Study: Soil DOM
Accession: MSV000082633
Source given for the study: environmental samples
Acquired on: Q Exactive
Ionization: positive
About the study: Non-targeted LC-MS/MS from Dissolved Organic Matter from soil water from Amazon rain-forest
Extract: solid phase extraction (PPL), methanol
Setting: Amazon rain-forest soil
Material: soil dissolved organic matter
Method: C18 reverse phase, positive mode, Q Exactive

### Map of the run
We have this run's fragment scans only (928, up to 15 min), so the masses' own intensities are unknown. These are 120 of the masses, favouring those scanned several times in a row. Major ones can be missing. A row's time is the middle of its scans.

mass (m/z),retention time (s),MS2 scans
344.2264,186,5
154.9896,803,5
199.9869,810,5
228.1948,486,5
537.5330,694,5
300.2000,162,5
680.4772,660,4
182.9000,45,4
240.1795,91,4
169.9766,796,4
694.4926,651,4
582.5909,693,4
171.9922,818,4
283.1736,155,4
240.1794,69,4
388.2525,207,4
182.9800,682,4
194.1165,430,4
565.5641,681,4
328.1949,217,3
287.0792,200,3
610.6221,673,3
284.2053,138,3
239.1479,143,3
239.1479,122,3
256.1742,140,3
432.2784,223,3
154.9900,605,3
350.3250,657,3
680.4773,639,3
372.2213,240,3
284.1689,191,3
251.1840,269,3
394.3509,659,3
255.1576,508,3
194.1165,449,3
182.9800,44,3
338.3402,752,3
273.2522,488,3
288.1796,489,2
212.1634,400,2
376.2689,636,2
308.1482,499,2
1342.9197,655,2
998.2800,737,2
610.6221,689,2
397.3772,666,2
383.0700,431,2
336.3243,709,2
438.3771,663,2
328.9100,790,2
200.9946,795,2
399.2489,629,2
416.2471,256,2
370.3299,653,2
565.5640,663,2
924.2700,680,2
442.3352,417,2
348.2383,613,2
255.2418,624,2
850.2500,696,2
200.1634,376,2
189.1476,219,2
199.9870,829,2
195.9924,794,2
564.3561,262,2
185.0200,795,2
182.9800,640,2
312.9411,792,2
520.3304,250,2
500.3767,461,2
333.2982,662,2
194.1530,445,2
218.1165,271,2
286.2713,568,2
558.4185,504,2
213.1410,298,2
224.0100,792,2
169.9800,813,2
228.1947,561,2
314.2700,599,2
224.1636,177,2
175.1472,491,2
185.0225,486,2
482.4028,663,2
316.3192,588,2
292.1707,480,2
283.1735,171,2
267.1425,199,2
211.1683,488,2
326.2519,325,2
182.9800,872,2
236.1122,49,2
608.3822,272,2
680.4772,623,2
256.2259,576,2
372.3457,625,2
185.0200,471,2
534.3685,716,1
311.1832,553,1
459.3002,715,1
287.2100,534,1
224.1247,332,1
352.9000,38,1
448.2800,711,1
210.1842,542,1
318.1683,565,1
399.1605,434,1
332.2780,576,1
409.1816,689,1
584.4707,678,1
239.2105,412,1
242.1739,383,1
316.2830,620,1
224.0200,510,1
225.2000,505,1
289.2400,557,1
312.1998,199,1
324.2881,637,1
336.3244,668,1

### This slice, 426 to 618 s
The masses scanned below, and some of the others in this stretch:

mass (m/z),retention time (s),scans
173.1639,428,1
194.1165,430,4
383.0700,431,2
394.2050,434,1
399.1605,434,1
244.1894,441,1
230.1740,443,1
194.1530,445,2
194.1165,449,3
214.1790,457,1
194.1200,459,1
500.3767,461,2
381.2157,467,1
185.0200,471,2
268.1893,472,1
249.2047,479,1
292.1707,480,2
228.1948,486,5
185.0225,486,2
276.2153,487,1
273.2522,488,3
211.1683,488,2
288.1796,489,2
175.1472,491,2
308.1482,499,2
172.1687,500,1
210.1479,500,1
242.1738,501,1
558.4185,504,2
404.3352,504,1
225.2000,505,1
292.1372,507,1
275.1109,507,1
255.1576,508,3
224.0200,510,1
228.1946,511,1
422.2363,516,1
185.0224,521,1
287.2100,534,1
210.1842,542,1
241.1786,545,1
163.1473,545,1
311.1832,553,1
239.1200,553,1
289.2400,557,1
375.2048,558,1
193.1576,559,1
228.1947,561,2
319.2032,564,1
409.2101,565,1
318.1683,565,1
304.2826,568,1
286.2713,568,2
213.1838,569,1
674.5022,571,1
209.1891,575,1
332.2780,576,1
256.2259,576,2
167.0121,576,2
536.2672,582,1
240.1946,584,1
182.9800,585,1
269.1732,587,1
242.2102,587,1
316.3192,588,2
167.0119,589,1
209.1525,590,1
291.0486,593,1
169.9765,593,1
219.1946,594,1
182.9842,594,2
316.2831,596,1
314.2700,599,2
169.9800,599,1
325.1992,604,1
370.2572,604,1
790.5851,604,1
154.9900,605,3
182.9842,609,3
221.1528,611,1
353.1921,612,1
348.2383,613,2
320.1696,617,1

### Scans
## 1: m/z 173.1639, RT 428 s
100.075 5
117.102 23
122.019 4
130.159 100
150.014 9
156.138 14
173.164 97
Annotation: Likely formula C9H20N2O ([M+H]+, ion C9H21N2O+). Likely class: Organic carbonic acids and derivatives.
Peaks:
100.075 C5H10NO+ (C4H11N lost)
117.102 C5H13N2O+ (C4H8 lost)
130.159 C8H20N+ (HNCO lost)
156.138 C9H18NO+ (NH3 lost)
173.164 C9H21N2O+ precursor
Ranked candidates for C9H20N2O [M+H]+:
1,1-dibutylurea, CCCCN(CCCC)C(N)=O, p=0.46
other, p=0.54

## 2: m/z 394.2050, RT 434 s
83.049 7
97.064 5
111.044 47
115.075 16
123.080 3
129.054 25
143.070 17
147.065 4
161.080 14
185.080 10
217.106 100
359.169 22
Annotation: Likely formula C17H28O9 ([M+NH4]+, ion C17H32NO9+).
Peaks:
83.049 C5H7O+
97.064 C6H9O+
111.044 C6H7O2+
115.075 C6H11O2+
129.054 C6H9O3+
143.070 C7H11O3+
161.080 C7H13O4+
185.080 C9H13O4+
217.106 C10H17O5+
359.169 C17H27O8+ (H2O + NH3 lost)

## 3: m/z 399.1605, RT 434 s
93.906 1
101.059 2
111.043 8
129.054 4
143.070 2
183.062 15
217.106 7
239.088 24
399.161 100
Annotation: Appears at about the same time as scan 2, and the two masses fit one molecule, C17H28O9, as [M+NH4]+ there and [M+Na]+ here. So this ion is probably C17H28NaO9+.
Peaks:
101.059 C5H9O2+
111.043 C6H7O2+
129.054 C6H9O3+
143.070 C7H11O3+
183.062 C7H12NaO4+
217.106 C10H17O5+
239.088 C10H16NaO5+
399.161 C17H28NaO9+ precursor

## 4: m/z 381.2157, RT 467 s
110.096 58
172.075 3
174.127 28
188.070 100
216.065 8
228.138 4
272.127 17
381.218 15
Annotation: Ion formula probably C23H29N2O3+.
Peaks:
110.096 C7H12N+
174.127 C12H16N+
188.070 C11H10NO2+
216.065 C12H10NO3+
272.127 C16H18NO3+
381.218 C23H29N2O3+ precursor

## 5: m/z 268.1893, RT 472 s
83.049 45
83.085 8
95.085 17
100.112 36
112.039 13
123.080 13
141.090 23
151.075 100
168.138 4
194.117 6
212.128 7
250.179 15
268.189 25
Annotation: The ion is C15H26NO3+.
Peaks:
83.049 C5H7O+
83.085 C6H11+
95.085 C7H11+
100.112 C6H14N+
112.039 C5H6NO2+
123.080 C8H11O+
141.090 C8H13O2+
151.075 C9H11O2+
194.117 C11H16NO2+ (C4H10O lost)
212.128 C11H18NO3+ (C4H8 lost)
250.179 C15H24NO2+ (H2O lost)
268.189 C15H26NO3+ precursor

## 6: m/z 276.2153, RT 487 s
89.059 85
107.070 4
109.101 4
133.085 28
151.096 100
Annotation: Ion formula probably C14H30NO4+.
Peaks:
107.070 C4H11O3+
109.101 C8H13+
151.096 C6H15O4+

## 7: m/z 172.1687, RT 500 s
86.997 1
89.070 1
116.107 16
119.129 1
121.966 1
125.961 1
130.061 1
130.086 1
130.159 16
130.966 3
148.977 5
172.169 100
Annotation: Likely formula C10H21NO ([M+H]+, ion C10H22NO+). This scan alone may not settle the call.
Peaks:
116.107 C6H14NO+ (C4H8 lost)
130.159 C8H20N+ (C2H2O lost)
172.169 C10H22NO+ precursor
Ranked candidates for C10H21NO [M+H]+:
N,N-Dibutylacetamide, CCCCN(CCCC)C(C)=O, p=0.16
other, p=0.84

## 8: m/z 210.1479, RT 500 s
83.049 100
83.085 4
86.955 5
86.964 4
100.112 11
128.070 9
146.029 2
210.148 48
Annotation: The ion is C12H20NO2+.
Peaks:
83.049 C5H7O+
83.085 C6H11+
100.112 C6H14N+
128.070 C6H10NO2+ (C6H10 lost)
210.148 C12H20NO2+ precursor

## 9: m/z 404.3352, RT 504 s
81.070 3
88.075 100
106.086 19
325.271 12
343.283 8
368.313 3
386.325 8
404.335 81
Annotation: Likely formula C22H45NO5 ([M+H]+, ion C22H46NO5+).
Peaks:
88.075 C4H10NO+
106.086 C4H12NO2+
343.283 C20H39O4+ (C2H7NO lost)
386.325 C22H44NO4+ (H2O lost)
404.335 C22H46NO5+ precursor
Ranked candidates for C22H45NO5 [M+H]+:
CCCCCCCCC(O)C(O)CCCCCCCC(=O)N(CCO)CCO (in silico), p=0.15
other, p=0.85

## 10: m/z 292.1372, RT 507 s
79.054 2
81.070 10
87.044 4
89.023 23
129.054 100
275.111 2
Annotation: The ion is C12H22NO7+. Likely class: Carboxylic acids and derivatives.
Peaks:
81.070 C6H9+
89.023 C3H5O3+
129.054 C6H9O3+

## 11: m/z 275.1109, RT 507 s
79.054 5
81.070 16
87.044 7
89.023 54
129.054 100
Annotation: Ion formula probably C12H19O7+. This ion alone may not settle the call.
Peaks:
79.054 C6H7+
81.070 C6H9+
87.044 C4H7O2+
89.023 C3H5O3+
129.054 C6H9O3+

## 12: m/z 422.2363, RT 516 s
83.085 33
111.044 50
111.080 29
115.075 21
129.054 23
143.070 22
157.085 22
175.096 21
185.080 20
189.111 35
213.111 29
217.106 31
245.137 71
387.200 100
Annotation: Likely formula C19H32O9 ([M+NH4]+, ion C19H36NO9+).
Peaks:
83.085 C6H11+
111.044 C6H7O2+
111.080 C7H11O+
115.075 C6H11O2+
129.054 C6H9O3+
143.070 C7H11O3+
157.085 C8H13O3+
175.096 C8H15O4+
185.080 C9H13O4+
189.111 C9H17O4+
213.111 C11H17O4+
217.106 C10H17O5+
245.137 C12H21O5+
387.200 C19H31O8+ (H2O + NH3 lost)

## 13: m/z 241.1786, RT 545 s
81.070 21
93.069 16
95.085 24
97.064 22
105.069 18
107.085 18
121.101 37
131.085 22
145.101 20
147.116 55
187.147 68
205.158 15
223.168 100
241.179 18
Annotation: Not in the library, but it fragments like FA 18:2;O offset by -56.0626 = -C4H8. 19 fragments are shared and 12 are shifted. Formula C14H24O3, [M+H]+. Probably C4H8 fewer (shorter chain); the site is not known. The link is tentative.
Peaks:
81.070 C6H9+
93.069 C7H9+
95.085 C7H11+
97.064 C6H9O+
105.069 C8H9+
107.085 C8H11+
121.101 C9H13+
131.085 C10H11+
145.101 C11H13+
147.116 C11H15+
187.147 C14H19+ (3 H2O lost)
205.158 C14H21O+ (2 H2O lost)
223.168 C14H23O2+ (H2O lost)
241.179 C14H25O3+ precursor

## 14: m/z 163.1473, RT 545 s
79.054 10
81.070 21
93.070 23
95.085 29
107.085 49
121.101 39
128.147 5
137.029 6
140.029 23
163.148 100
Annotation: The ion is C12H19+.
Peaks:
79.054 C6H7+ (C6H12 lost)
81.070 C6H9+ (C6H10 lost)
93.070 C7H9+ (C5H10 lost)
95.085 C7H11+ (C5H8 lost)
107.085 C8H11+ (C4H8 lost)
121.101 C9H13+ (C3H6 lost)
163.148 C12H19+ precursor

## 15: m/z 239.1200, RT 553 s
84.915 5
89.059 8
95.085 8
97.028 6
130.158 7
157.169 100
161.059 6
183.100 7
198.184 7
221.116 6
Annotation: By mass alone: 95.085 C7H11+. Formula: undetermined. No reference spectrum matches.

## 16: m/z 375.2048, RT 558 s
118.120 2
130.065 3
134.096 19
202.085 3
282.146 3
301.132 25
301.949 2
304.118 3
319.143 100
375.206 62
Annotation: Likely formula C24H26N2O2 ([M+H]+, ion C24H27N2O2+).
Peaks:
134.096 C9H12N+
301.132 C20H17N2O+ (C4H10O lost)
319.143 C20H19N2O2+ (C4H8 lost)
375.206 C24H27N2O2+ precursor

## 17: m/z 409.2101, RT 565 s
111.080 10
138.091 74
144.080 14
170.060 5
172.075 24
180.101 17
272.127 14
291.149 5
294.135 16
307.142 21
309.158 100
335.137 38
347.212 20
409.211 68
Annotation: Likely formula C24H28N2O4 ([M+H]+, ion C24H29N2O4+).
Peaks:
111.080 C7H11O+
138.091 C8H12NO+
144.080 C10H10N+
170.060 C11H8NO+
172.075 C11H10NO+
180.101 C10H14NO2+
272.127 C16H18NO3+
291.149 C19H19N2O+
294.135 C18H18N2O2+•
307.142 C19H19N2O2+
309.158 C19H21N2O2+
335.137 C20H19N2O3+ (C4H10O lost)
347.212 C23H27N2O+ (CH2O3 lost)
409.211 C24H29N2O4+ precursor

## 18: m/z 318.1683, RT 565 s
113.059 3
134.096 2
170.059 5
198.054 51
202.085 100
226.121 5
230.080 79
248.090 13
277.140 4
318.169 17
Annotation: The ion is C18H24NO4+.
Peaks:
170.059 C11H8NO+
202.085 C12H12NO2+
226.121 C15H16NO+ (C3H8O3 lost)
230.080 C13H12NO3+ (C5H12O lost)
248.090 C13H14NO4+ (C5H10 lost)
318.169 C18H24NO4+ precursor

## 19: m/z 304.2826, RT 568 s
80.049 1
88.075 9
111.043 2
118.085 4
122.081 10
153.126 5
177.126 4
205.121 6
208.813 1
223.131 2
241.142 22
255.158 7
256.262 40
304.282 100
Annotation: The ion is C17H38NO3+.
Peaks:
88.075 C4H10NO+
118.085 C5H12NO2+
122.081 C4H12NO3+
153.126 C10H17O+
256.262 C16H34NO+ (CH4O2 lost)
304.282 C17H38NO3+ precursor
Ranked candidates for C17H37NO3 [M+H]+:
N,N-bis(2-hydroxyethyl)tridecan-1-amine oxide, CCCCCCCCCCCCC[N+]([O-])(CCO)CCO, p=0.39
other, p=0.61

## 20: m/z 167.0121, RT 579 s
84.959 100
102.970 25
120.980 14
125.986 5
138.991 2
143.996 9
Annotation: Reads as inorganic or metal-containing ion.

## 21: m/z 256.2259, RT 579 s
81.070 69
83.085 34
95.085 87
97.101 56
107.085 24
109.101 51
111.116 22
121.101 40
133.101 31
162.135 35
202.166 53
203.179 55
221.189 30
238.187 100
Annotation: The ion is C15H30NO2+.
Peaks:
81.070 C6H9+
83.085 C6H11+
95.085 C7H11+
97.101 C7H13+
107.085 C8H11+
109.101 C8H13+
111.116 C8H15+
121.101 C9H13+
133.101 C10H13+
203.179 C15H23+ (2 H2O + NH3 lost)
221.189 C15H25O+ (H2O + NH3 lost)

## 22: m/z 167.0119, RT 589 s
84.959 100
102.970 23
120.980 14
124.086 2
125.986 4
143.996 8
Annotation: Reads as inorganic or metal-containing ion.

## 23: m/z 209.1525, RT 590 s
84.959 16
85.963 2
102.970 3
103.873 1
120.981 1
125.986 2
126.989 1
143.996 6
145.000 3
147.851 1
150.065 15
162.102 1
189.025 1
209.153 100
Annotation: Ion formula probably C13H21O2+. May be an in-source fragment.

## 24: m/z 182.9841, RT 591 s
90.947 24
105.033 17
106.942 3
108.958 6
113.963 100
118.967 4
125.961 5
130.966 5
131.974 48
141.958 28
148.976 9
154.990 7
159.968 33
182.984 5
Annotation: Likely iron adduct ion: FeC5H7N2O2+.

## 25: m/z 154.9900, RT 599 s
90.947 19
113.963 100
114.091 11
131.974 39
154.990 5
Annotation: Reads as inorganic or metal-containing ion.

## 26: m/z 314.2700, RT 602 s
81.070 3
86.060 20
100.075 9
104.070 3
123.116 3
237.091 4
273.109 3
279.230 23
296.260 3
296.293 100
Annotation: By mass alone: 100.075 C5H10NO+, 86.060 C4H8NO+. Formula: undetermined. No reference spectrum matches.

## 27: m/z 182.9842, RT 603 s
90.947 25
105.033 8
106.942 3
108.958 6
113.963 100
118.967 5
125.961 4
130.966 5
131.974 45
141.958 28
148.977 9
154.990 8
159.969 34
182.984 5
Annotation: Reads as inorganic or metal-containing ion.

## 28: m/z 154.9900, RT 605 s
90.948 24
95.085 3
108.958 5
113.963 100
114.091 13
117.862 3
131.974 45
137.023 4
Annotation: Reads as inorganic or metal-containing ion.

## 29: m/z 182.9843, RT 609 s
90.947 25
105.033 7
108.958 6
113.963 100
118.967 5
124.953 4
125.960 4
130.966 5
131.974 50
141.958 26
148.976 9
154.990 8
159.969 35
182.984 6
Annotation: Likely iron adduct ion: FeC5H7N2O2+.

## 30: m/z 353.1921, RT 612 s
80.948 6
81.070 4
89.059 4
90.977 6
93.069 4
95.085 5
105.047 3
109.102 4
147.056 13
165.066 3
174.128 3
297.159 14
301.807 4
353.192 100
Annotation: The ion is C17H30NaO6+. This ion alone may not settle the call.

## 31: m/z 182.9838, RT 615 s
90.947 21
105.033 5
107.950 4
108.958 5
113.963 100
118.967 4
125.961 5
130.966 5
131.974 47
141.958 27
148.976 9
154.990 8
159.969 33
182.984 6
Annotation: Likely iron adduct ion: FeC5H7N2O2+.

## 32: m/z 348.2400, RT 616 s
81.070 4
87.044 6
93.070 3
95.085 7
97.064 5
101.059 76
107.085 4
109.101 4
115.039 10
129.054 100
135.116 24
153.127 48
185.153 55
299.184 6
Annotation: By mass alone: 153.127 C10H17O+, 135.116 C10H15+, 129.054 C6H9O3+, 115.039 C5H7O3+, 101.059 C5H9O2+, 97.064 C6H9O+, 95.085 C7H11+, 87.044 C4H7O2+. Formula: undetermined. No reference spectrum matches.

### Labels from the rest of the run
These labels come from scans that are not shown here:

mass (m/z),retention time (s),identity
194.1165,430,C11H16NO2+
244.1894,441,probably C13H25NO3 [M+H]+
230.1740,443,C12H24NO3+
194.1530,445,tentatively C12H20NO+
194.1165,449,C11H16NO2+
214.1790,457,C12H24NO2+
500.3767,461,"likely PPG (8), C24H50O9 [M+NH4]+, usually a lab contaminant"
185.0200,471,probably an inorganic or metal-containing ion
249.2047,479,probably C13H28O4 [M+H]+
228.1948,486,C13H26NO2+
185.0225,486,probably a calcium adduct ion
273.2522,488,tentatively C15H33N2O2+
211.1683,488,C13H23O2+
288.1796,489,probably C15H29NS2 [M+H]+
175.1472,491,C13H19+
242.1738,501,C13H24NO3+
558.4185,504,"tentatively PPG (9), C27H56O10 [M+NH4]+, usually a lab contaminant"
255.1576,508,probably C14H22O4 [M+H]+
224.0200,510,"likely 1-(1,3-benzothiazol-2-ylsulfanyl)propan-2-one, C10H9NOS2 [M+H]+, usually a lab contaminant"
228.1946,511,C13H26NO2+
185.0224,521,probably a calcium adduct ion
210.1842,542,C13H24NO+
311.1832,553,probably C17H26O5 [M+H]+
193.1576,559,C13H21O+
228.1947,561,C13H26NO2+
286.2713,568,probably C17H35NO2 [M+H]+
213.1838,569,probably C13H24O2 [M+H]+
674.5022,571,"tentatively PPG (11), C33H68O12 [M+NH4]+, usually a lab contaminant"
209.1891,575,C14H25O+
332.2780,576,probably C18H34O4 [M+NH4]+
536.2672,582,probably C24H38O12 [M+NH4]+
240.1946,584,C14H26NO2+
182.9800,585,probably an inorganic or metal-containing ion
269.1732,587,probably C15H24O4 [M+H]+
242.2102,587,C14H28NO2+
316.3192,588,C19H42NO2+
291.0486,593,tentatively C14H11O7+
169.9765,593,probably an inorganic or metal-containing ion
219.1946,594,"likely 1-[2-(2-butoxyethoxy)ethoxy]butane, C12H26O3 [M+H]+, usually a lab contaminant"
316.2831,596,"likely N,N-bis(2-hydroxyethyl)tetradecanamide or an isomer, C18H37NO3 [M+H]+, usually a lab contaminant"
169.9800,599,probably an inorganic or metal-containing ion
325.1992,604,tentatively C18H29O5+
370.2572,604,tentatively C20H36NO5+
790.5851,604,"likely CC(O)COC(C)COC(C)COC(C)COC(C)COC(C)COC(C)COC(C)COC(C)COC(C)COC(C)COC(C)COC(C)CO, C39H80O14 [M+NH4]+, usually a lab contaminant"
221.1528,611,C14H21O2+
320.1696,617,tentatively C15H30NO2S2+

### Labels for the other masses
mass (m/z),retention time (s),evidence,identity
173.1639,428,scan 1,probably C9H20N2O [M+H]+
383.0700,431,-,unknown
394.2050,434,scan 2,probably C17H28O9 [M+NH4]+
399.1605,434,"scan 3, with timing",probably [M+Na]+ of the molecule that gives 394.2050 (C17H28O9)
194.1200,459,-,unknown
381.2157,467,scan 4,tentatively C23H29N2O3+
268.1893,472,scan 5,C15H26NO3+
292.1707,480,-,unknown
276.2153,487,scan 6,tentatively C14H30NO4+
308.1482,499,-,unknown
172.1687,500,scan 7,probably C10H21NO [M+H]+
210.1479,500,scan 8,C12H20NO2+
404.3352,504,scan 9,probably C22H45NO5 [M+H]+
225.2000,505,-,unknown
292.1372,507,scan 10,C12H22NO7+
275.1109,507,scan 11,tentatively C12H19O7+
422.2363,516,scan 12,probably C19H32O9 [M+NH4]+
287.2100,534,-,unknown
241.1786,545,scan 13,probably C14H24O3 [M+H]+
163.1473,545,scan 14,C12H19+
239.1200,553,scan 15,unknown
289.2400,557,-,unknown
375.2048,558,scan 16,probably C24H26N2O2 [M+H]+
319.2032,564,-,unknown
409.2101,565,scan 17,probably C24H28N2O4 [M+H]+
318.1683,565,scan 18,C18H24NO4+
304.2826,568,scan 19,C17H38NO3+
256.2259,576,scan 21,C15H30NO2+
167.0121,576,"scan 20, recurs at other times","probably an inorganic or metal-containing ion (perhaps background, or a peak's tail)"
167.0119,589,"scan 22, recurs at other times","probably an inorganic or metal-containing ion (perhaps background, or a peak's tail)"
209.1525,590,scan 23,tentatively C13H21O2+
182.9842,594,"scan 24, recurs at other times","probably an iron adduct ion (perhaps background, or a peak's tail)"
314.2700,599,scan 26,unknown
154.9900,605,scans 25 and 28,probably an inorganic or metal-containing ion
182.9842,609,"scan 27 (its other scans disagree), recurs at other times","probably an inorganic or metal-containing ion (perhaps background, or a peak's tail)"
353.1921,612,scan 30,probably C17H30NaO6+
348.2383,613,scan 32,unknown

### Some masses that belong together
- At 434 s, 2 masses probably come from one molecule, C17H28O9: 394.2050 [M+NH4]+ and 399.1605 [M+Na]+.